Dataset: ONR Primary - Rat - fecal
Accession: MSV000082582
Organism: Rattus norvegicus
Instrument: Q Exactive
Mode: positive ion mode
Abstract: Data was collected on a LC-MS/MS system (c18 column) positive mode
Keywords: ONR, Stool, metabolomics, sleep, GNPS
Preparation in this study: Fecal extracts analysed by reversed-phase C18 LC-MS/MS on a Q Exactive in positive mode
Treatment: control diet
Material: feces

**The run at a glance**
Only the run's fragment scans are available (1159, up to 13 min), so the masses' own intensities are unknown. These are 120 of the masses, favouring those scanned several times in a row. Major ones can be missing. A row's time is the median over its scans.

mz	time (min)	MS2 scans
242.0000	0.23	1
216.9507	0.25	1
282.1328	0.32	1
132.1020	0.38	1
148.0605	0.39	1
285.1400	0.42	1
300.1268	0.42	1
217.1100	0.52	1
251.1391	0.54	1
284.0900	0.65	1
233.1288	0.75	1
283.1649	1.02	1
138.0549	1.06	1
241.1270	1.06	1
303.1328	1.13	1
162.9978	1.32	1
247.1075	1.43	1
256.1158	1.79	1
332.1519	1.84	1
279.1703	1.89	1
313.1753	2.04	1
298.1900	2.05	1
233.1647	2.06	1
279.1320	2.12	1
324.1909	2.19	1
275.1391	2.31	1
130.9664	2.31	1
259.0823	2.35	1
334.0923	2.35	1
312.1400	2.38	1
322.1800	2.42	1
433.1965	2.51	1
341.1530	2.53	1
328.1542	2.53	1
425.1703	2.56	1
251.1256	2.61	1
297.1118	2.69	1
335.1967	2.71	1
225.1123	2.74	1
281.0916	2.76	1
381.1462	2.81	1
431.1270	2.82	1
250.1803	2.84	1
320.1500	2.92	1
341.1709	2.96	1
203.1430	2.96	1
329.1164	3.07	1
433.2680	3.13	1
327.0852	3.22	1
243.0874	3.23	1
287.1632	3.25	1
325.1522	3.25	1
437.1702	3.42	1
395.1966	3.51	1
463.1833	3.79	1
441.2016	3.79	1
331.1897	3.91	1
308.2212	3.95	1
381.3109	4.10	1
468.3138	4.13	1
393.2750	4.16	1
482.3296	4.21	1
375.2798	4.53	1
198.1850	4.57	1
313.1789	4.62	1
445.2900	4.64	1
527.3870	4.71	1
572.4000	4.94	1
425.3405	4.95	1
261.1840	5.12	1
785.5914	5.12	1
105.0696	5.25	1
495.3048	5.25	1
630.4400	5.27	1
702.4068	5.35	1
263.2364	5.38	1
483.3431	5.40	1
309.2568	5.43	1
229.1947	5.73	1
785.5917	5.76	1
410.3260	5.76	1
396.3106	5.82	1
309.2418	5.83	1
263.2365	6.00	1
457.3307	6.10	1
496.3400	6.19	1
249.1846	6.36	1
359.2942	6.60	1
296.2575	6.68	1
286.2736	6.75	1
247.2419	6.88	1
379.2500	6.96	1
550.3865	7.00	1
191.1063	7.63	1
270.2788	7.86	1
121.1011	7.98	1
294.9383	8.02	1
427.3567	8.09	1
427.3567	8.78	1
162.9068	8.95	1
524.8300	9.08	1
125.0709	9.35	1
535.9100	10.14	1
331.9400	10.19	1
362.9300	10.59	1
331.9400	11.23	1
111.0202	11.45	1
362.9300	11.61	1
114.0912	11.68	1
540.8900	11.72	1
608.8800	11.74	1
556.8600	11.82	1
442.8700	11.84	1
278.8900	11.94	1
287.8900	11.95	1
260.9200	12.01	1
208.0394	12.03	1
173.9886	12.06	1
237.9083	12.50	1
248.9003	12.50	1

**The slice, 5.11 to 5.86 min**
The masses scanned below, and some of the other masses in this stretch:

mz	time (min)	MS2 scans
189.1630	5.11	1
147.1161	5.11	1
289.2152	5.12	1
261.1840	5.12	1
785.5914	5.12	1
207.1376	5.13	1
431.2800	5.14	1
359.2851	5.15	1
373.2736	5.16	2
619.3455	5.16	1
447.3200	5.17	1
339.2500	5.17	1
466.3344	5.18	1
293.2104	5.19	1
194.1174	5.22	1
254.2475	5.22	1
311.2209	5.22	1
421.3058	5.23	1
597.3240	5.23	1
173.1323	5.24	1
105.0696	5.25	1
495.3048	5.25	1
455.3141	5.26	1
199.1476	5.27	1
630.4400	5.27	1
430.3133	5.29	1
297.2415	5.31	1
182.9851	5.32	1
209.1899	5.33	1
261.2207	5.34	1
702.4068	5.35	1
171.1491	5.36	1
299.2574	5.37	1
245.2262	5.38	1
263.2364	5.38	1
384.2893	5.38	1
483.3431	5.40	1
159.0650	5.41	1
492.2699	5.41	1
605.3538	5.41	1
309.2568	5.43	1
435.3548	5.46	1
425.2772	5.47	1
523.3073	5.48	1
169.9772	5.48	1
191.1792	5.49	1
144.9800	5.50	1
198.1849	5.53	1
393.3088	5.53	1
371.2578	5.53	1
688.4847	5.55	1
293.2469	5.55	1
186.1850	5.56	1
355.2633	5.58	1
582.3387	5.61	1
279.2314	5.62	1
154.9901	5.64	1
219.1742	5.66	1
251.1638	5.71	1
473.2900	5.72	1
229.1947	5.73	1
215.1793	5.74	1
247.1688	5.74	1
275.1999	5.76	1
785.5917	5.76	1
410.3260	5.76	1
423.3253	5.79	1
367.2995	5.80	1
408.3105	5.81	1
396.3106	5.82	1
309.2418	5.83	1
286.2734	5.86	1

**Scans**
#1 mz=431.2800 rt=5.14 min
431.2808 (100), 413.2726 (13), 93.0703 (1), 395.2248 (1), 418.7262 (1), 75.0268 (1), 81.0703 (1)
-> Ion formula probably C26H39O5+. This scan alone may not settle the call.

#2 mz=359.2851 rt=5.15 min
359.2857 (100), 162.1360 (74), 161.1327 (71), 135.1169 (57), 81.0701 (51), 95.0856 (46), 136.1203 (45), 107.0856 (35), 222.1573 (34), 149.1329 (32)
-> Fragments with one fitting formula: 149.1329 C11H17+, 135.1169 C10H15+, 107.0856 C8H11+, 95.0856 C7H11+, 81.0701 C6H9+. Formula: undetermined. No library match.

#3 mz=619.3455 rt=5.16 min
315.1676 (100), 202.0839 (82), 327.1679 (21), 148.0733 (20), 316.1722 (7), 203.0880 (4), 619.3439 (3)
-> [M+Na]+ of C33H48N4O6, probably Stercobilinogen, CCC1C(=O)NC(Cc2[nH]c(Cc3[nH]c(CC4NC(=O)C(C)C4CC)c(C)c3CCC(=O)O)c(CCC(=O)O)c2C)C1C. (p = 0.77).
Annotated peaks:
148.0733 = C7H11NNaO+
202.0839 = C10H13NNaO2+
619.3439 = C33H48N4NaO6+ precursor
Chance of each structure for C33H48N4O6 [M+Na]+:
Stercobilinogen, CCC1C(=O)NC(Cc2[nH]c(Cc3[nH]c(CC4NC(=O)C(C)C4CC)c(C)c3CCC(=O)O)c(CCC(=O)O)c2C)C1C, p=77%
not listed, p=23%

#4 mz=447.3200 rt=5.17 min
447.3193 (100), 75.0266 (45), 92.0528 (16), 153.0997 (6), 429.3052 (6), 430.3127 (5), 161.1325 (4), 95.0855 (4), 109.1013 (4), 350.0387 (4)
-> Fragments with one fitting formula: 161.1325 C12H17+, 109.1013 C8H13+, 95.0855 C7H11+. Formula: undetermined. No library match.

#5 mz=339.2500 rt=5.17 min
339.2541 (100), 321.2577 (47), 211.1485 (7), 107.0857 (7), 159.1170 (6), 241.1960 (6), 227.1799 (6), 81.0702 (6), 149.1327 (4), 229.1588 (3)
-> Fragments with one fitting formula: 107.0857 C8H11+, 81.0702 C6H9+. Formula: undetermined. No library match.

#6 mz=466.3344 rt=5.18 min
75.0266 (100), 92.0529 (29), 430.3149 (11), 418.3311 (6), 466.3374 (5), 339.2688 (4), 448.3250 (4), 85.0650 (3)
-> [M+H]+ of C27H47NO3S; a weak lead is CSCCNC(=O)CCC(C)C1CCC2C3CCC4CC(O)CCC4(C)C3CC(O)C12C or something close to it. (p = 0.52).
Annotated peaks:
75.0266 = C3H7S+
92.0529 = C3H10NS+
339.2688 = C24H35O+
418.3311 = C26H44NO3+ (loss of CH4S)
430.3149 = C27H44NOS+ (loss of 2 H2O)
466.3374 = C27H48NO3S+ precursor
Chance of each structure for C27H47NO3S [M+H]+:
CSCCNC(=O)CCC(C)C1CCC2C3CCC4CC(O)CCC4(C)C3CC(O)C12C, p=25%
CSCCNC(=O)CCC(C)C1CCC2C3C(O)CC4CC(O)CCC4(C)C3CCC12C, p=19%
not listed, p=56%

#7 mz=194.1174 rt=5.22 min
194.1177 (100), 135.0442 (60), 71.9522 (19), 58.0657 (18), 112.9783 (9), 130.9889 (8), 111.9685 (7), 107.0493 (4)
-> C11H16NO2+; most likely C11H16NO2 as [M]+. No structure assigned. (p = 0.81).
Annotated peaks:
58.0657 = C3H8N+
107.0493 = C7H7O+ (loss of C4H9NO)
135.0442 = C8H7O2+ (loss of C3H9N)
194.1177 = C11H16NO2+ precursor
Chance of each structure for C11H16NO2 [M]+:
(4-carboxyphenyl)methyl-trimethylazanium, C[N+](C)(C)Cc1ccc(C(=O)O)cc1, p=48%
(3-carboxyphenyl)methyl-trimethylazanium, C[N+](C)(C)Cc1cccc(C(=O)O)c1, p=3%
not listed, p=49%

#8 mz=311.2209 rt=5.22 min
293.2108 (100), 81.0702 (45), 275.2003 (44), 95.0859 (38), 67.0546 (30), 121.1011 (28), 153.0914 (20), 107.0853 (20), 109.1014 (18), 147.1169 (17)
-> Composition C18H31O4+; not identified further. (p = 1.00).
Annotated peaks:
67.0546 = C5H7+
81.0702 = C6H9+
95.0859 = C7H11+
107.0853 = C8H11+
109.1014 = C8H13+
121.1011 = C9H13+
147.1169 = C11H15+
153.0914 = C9H13O2+
275.2003 = C18H27O2+ (loss of 2 H2O)
293.2108 = C18H29O3+ (loss of H2O)

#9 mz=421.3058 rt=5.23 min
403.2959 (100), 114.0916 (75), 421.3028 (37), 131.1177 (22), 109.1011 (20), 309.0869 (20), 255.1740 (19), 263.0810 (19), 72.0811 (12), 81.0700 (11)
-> Ion formula probably C24H41N2O4+. (p = 0.59).
Annotated peaks:
72.0811 = C4H10N+
81.0700 = C6H9+
109.1011 = C8H13+
114.0916 = C6H12NO+
131.1177 = C6H15N2O+
403.2959 = C24H39N2O3+ (loss of H2O)
421.3028 = C24H41N2O4+ precursor

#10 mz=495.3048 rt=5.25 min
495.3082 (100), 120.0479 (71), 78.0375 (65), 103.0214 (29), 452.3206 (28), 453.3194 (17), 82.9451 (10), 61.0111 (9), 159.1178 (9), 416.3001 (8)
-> Ion formula probably C29H44NaO5+. Another ion of the same compound would help confirm this. Much of the strong signal is not assigned to this ion.

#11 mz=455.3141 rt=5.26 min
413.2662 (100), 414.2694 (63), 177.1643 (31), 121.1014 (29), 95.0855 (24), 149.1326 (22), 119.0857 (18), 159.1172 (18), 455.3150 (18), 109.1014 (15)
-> Ion formula probably C27H44NaO4+. This scan alone may not settle the call. (p = 0.63).
Annotated peaks:
95.0855 = C7H11+
109.1014 = C8H13+
119.0857 = C9H11+
121.1014 = C9H13+
149.1326 = C11H17+
159.1172 = C12H15+
177.1643 = C13H21+
413.2662 = C24H38NaO4+ (loss of C3H6)
455.3150 = C27H44NaO4+ precursor
Chance of each structure for C27H44O4 [M+Na]+:
Calcitetrol, C=C1C(=CC=C2CCCC3(C)C2CCC3C(C)CCC(O)C(C)(C)O)CC(O)CC1O, p=17%
not listed, p=83%

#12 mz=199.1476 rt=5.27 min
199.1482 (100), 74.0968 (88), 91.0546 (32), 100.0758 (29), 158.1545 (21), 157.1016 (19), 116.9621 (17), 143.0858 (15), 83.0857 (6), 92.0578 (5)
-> Ion formula probably C15H19+.

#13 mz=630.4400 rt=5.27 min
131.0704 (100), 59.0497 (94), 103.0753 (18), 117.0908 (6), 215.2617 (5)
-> C30H64NO12+; most likely C30H60O12 as [M+NH4]+. No structure assigned. (p = 0.96).
Annotated peaks:
59.0497 = C3H7O+
103.0753 = C5H11O2+
117.0908 = C6H13O2+
131.0704 = C6H11O3+
Chance of each structure for C30H60O12 [M+NH4]+:
CC(O)COC(C)COC(C)COC(C)COC(C)COC(C)COC(C)COC(C)COC(C)COC(C)C(=O)O (in silico), p=11%
CC(O)COC(C)COC(C)COC(C)COC(C)COC(C)COC(C)COC(C)COC(C)COCCC(=O)O, p=4%
not listed, p=85%

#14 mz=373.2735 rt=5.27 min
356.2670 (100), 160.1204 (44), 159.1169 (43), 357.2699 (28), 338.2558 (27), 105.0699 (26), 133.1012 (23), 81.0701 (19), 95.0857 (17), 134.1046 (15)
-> Ion formula probably C24H37O3+. Much of the strong signal is not assigned to this ion.

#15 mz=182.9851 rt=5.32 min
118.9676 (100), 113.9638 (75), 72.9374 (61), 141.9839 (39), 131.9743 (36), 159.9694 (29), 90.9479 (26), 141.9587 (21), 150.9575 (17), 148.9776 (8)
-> Reads as inorganic or metal-containing ion. (p = 0.80)

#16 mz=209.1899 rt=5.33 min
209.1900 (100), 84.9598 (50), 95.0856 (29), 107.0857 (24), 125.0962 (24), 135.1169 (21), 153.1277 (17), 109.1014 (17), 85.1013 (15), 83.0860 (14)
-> Composition C14H25O+; not identified further. (p = 0.97).
Annotated peaks:
83.0860 = C6H11+
85.1013 = C6H13+
95.0856 = C7H11+
107.0857 = C8H11+
109.1014 = C8H13+
125.0962 = C8H13O+ (loss of C6H12)
135.1169 = C10H15+ (loss of C4H10O)
153.1277 = C10H17O+ (loss of C4H8)
209.1900 = C14H25O+ precursor

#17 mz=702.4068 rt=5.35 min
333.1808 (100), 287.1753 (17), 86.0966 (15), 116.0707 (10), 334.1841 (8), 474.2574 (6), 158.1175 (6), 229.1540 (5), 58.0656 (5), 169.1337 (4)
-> C36H56N5O9+; most likely C36H55N5O9 as [M+H]+. No structure assigned. (p = 0.74). Class: Carboxylic acids and derivatives.
Annotated peaks:
58.0656 = C3H8N+
86.0966 = C5H12N+
116.0707 = C5H10NO2+
158.1175 = C8H16NO2+
229.1540 = C11H21N2O3+
287.1753 = C17H23N2O2+
333.1808 = C18H25N2O4+
474.2574 = C20H36N5O8+

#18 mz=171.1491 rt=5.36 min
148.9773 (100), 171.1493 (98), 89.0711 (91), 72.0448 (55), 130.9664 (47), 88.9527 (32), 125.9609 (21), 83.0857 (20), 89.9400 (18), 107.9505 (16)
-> Ion formula probably C9H19N2O+.

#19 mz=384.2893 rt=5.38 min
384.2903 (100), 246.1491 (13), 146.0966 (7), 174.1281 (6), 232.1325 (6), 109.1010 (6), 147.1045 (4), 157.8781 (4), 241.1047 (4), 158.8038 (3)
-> C25H38NO2+; most likely C25H37NO2 as [M+H]+. No structure assigned. (p = 0.77).
Annotated peaks:
109.1010 = C8H13+
146.0966 = C10H12N+
147.1045 = C10H13N+•
174.1281 = C12H16N+
232.1325 = C14H18NO2+
246.1491 = C15H20NO2+
384.2903 = C25H38NO2+ precursor
Chance of each structure for C25H37NO2 [M+H]+:
CC1(C)CCCC2(C)C1CCC1(C)c3cc(CCCC(=O)O)ncc3CCC12 (in silico), p=19%
not listed, p=81%

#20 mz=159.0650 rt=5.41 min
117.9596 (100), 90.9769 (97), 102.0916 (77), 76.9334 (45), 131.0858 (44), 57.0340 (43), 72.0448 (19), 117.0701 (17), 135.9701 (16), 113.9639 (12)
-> Reads as inorganic or metal-containing ion. This scan alone may not settle the call. (p = 0.78)

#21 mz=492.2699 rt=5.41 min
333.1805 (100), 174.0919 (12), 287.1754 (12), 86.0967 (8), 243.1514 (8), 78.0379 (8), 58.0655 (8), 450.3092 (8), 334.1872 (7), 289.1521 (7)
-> C25H38N3O7+; most likely C25H37N3O7 as [M+H]+. No structure assigned. (p = 0.80).
Annotated peaks:
58.0655 = C3H8N+
86.0967 = C5H12N+
174.0919 = C11H12NO+
287.1754 = C17H23N2O2+
333.1805 = C18H25N2O4+
334.1872 = C15H28NO7+

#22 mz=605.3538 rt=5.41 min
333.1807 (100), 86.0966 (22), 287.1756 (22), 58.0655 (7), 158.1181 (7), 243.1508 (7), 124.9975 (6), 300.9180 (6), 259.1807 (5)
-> Fragments with one fitting formula: 158.1181 C8H16NO2+, 86.0966 C5H12N+, 58.0655 C3H8N+. Commonly read as 86.0966 (leucine or isoleucine immonium), though other structures fit. Formula: undetermined. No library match.

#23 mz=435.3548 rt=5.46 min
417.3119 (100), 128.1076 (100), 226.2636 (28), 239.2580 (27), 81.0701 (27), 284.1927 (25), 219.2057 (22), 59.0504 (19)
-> Fragments with one fitting formula: 128.1076 C7H14NO+, 81.0701 C6H9+. Formula: undetermined. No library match.

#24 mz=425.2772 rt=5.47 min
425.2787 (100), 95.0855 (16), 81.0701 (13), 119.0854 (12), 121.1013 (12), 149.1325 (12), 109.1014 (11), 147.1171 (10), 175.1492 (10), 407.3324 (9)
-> Fragments with one fitting formula: 149.1325 C11H17+, 147.1171 C11H15+, 121.1013 C9H13+, 119.0854 C9H11+, 109.1014 C8H13+, 95.0855 C7H11+, 81.0701 C6H9+. Formula: undetermined. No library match.

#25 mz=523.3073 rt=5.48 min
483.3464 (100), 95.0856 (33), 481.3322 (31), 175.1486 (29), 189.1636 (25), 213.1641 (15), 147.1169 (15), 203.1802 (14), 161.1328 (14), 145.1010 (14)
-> Fragments with one fitting formula: 161.1328 C12H17+, 147.1169 C11H15+, 145.1010 C11H13+, 95.0856 C7H11+. Formula: undetermined. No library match.

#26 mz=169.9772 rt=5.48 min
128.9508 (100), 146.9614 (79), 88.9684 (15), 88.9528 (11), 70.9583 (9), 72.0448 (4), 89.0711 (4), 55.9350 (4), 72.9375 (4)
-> Reads as inorganic or metal-containing ion. (p = 0.80)

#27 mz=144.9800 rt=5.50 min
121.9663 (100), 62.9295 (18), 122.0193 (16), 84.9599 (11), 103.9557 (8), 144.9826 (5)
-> Reads as inorganic or metal-containing ion. (p = 0.80)

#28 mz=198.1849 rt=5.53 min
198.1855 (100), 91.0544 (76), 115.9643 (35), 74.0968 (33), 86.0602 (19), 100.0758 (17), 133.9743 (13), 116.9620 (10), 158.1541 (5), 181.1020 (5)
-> Ion formula probably C12H24NO+. (p = 0.90).
Annotated peaks:
74.0968 = C4H12N+
86.0602 = C4H8NO+
91.0544 = C7H7+
100.0758 = C5H10NO+ (loss of C7H14)
158.1541 = C9H20NO+ (loss of C3H4)
198.1855 = C12H24NO+ precursor

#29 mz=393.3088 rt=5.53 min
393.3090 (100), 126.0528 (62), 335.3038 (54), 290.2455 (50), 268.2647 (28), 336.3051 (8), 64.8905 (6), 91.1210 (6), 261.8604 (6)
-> Likely Myristamidopropyl betaine, CCCCCCCCCCCCCC(=O)NCCC[N+](C)(C)CC(=O)[O-] or a close isomer (C21H42N2O3, [M+Na]+). (p = 0.74). Class: Carboxylic acids and derivatives.
Annotated peaks:
126.0528 = C4H9NNaO2+
268.2647 = C17H34NO+
290.2455 = C17H33NNaO+
335.3038 = C19H40N2NaO+ (loss of C2H2O2)
393.3090 = C21H42N2NaO3+ precursor

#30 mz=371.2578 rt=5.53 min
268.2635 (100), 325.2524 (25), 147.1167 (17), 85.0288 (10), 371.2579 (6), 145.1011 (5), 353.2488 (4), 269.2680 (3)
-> Composition C24H35O3+; not identified further. This scan alone may not settle the call. Much of the strong signal is not assigned to this ion.

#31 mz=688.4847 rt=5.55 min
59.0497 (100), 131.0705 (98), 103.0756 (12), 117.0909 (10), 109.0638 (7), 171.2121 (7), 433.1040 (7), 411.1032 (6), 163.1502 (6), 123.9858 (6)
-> C33H70NO13+; most likely C33H66O13 as [M+NH4]+. No structure assigned. (p = 0.94).
Annotated peaks:
59.0497 = C3H7O+
103.0756 = C5H11O2+
117.0909 = C6H13O2+
131.0705 = C6H11O3+
Chance of each structure for C33H66O13 [M+NH4]+:
CC(O)COC(C)COC(C)COC(C)COC(C)COC(C)COC(C)COC(C)COC(C)COC(C)COC(C)C(=O)O (in silico), p=10%
CC(O)COC(C)COC(C)COC(C)COC(C)COC(C)COC(C)COC(C)COC(C)COC(C)COCCC(=O)O, p=8%
not listed, p=82%

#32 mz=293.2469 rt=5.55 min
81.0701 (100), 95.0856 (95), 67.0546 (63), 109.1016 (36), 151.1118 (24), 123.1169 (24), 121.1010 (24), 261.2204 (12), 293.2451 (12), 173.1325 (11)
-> Tentatively the lipid FA 18:3 methyl ester (C19H32O2, [M+H]+). (p = 0.58).
Annotated peaks:
67.0546 = C5H7+
81.0701 = C6H9+
95.0856 = C7H11+
109.1016 = C8H13+
121.1010 = C9H13+
123.1169 = C9H15+
151.1118 = C10H15O+
261.2204 = C18H29O+ (loss of CH4O)
293.2451 = C19H33O2+ precursor

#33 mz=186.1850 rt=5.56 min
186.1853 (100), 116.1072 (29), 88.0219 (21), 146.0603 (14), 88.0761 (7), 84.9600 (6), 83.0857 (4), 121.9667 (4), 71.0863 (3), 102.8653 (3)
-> C11H24NO+; most likely C11H23NO as [M+H]+. No structure assigned.

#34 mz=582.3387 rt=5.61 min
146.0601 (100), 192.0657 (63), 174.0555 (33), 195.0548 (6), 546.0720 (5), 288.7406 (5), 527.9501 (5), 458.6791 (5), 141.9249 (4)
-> C34H48NO7+; most likely C34H47NO7 as [M+H]+. No structure assigned. (p = 0.94).
Annotated peaks:
146.0601 = C9H8NO+
174.0555 = C10H8NO2+
192.0657 = C10H10NO3+
Chance of each structure for C34H47NO7 [M+H]+:
CC(CCC(=O)O)C1CCC2C3C(O)CC4CC(OC(=O)CC5C(=O)Nc6ccccc65)CCC4(C)C3CC(O)C12C (in silico), p=17%
not listed, p=83%

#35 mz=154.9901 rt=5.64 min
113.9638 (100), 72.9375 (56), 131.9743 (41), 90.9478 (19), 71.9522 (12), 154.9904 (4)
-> Reads as inorganic or metal-containing ion. (p = 0.80)

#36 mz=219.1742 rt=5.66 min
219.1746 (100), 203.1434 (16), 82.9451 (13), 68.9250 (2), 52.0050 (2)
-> Composition C15H23O+; not identified further.

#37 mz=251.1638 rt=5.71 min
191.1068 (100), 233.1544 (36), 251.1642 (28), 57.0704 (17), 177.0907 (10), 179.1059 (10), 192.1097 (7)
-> C15H23O3+; most likely C15H22O3 as [M+H]+. No structure assigned. (p = 0.96).
Annotated peaks:
57.0704 = C4H9+
177.0907 = C11H13O2+ (loss of C4H10O)
179.1059 = C11H15O2+ (loss of C4H8O)
191.1068 = C12H15O2+ (loss of C3H8O)
233.1544 = C15H21O2+ (loss of H2O)
251.1642 = C15H23O3+ precursor

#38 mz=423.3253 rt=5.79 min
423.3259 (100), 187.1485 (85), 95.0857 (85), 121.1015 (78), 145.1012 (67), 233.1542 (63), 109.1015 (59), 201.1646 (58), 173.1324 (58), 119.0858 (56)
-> Composition C29H43O2+; not identified further. (p = 1.00).
Annotated peaks:
95.0857 = C7H11+
109.1015 = C8H13+
119.0858 = C9H11+
121.1015 = C9H13+
145.1012 = C11H13+
173.1324 = C13H17+
187.1485 = C14H19+
201.1646 = C15H21+
233.1542 = C15H21O2+
423.3259 = C29H43O2+ precursor

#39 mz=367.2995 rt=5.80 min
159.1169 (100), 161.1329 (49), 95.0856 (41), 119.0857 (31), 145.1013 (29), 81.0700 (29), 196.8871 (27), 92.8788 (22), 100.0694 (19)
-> Ion formula probably C26H39O+. (p = 0.75).
Annotated peaks:
81.0700 = C6H9+
95.0856 = C7H11+
119.0857 = C9H11+
145.1013 = C11H13+
159.1169 = C12H15+
161.1329 = C12H17+

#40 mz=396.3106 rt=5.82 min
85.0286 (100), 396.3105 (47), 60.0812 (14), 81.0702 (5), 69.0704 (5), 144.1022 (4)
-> Composition C23H42NO4+; not identified further. (p = 1.00).
Annotated peaks:
60.0812 = C3H10N+
69.0704 = C5H9+
81.0702 = C6H9+
85.0286 = C4H5O2+
396.3105 = C23H42NO4+ precursor

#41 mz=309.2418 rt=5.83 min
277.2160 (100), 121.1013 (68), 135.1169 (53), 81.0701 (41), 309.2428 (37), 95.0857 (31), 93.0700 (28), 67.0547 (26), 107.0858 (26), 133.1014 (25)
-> Composition C19H33O3+; not identified further. (p = 1.00). Class: Fatty Acyls.
Annotated peaks:
67.0547 = C5H7+
81.0701 = C6H9+
93.0700 = C7H9+
95.0857 = C7H11+
107.0858 = C8H11+
121.1013 = C9H13+
133.1014 = C10H13+
135.1169 = C10H15+
277.2160 = C18H29O2+ (loss of CH4O)
309.2428 = C19H33O3+ precursor

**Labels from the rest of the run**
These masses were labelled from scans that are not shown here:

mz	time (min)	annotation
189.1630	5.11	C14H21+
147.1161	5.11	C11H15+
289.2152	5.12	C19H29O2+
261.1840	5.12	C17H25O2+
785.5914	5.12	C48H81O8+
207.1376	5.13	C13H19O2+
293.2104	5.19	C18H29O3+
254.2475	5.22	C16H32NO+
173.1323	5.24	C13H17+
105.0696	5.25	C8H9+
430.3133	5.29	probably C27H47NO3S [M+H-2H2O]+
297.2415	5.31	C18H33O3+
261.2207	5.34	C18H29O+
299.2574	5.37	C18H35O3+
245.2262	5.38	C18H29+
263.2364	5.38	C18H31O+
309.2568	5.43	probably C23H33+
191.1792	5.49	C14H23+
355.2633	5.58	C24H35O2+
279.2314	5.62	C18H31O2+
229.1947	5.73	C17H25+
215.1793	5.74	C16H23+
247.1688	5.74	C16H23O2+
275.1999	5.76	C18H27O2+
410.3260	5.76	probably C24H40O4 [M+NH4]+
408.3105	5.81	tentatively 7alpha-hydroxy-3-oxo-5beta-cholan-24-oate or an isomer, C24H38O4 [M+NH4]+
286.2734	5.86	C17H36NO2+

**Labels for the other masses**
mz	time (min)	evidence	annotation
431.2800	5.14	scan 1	tentatively C26H39O5+
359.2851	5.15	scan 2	unlabelled
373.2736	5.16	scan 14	tentatively C24H37O3+ (the spectrum may be mixed)
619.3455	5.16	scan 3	likely Stercobilinogen, C33H48N4O6 [M+Na]+
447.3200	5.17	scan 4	unlabelled
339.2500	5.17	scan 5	unlabelled
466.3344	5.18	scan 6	tentatively CSCCNC(=O)CCC(C)C1CCC2C3CCC4CC(O)CCC4(C)C3CC(O)C12C or an isomer, C27H47NO3S [M+H]+
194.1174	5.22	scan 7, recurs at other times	probably C11H16NO2 [M]+ (perhaps background, or a peak's tail)
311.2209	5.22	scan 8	C18H31O4+
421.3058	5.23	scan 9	tentatively C24H41N2O4+
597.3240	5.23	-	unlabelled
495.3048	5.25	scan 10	tentatively C29H44NaO5+ (the spectrum may be mixed)
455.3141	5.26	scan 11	tentatively C27H44NaO4+
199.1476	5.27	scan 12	tentatively C15H19+
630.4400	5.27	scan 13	probably C30H60O12 [M+NH4]+
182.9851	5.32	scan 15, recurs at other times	probably an inorganic or metal-containing ion (perhaps background, or a peak's tail)
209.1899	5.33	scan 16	C14H25O+
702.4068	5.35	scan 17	probably C36H55N5O9 [M+H]+
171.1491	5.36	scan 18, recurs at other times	tentatively C9H19N2O+ (perhaps background, or a peak's tail)
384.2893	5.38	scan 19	probably C25H37NO2 [M+H]+
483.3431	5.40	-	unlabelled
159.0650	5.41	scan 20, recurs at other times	probably an inorganic or metal-containing ion (perhaps background, or a peak's tail)
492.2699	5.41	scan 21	probably C25H37N3O7 [M+H]+
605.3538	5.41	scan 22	unlabelled
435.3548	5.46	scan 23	unlabelled
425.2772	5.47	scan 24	unlabelled
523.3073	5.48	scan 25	unlabelled
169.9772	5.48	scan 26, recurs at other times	probably an inorganic or metal-containing ion (perhaps background, or a peak's tail)
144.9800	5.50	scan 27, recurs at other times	probably an inorganic or metal-containing ion (perhaps background, or a peak's tail)
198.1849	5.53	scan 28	tentatively C12H24NO+
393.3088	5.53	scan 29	likely Myristamidopropyl betaine or an isomer, C21H42N2O3 [M+Na]+, usually a lab contaminant
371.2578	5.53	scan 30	probably C24H35O3+ (the spectrum may be mixed)
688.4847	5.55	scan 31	probably C33H66O13 [M+NH4]+
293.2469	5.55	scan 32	tentatively FA 18:3 methyl ester, C19H32O2 [M+H]+
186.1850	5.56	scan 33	probably C11H23NO [M+H]+
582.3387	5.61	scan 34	probably C34H47NO7 [M+H]+
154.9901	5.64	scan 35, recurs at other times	probably an inorganic or metal-containing ion (perhaps background, or a peak's tail)
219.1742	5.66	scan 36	probably C15H23O+
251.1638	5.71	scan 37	probably C15H22O3 [M+H]+
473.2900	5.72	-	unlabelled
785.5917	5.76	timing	probably [2M+H]+ of the molecule that gives 410.3260 (C24H40O4)
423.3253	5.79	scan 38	C29H43O2+
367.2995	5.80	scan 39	tentatively C26H39O+
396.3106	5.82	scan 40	C23H42NO4+
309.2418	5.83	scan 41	C19H33O3+

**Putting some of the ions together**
- At 5.76 min, 2 masses probably come from one molecule, C24H40O4: 410.3260 [M+NH4]+ and 785.5917 [2M+H]+.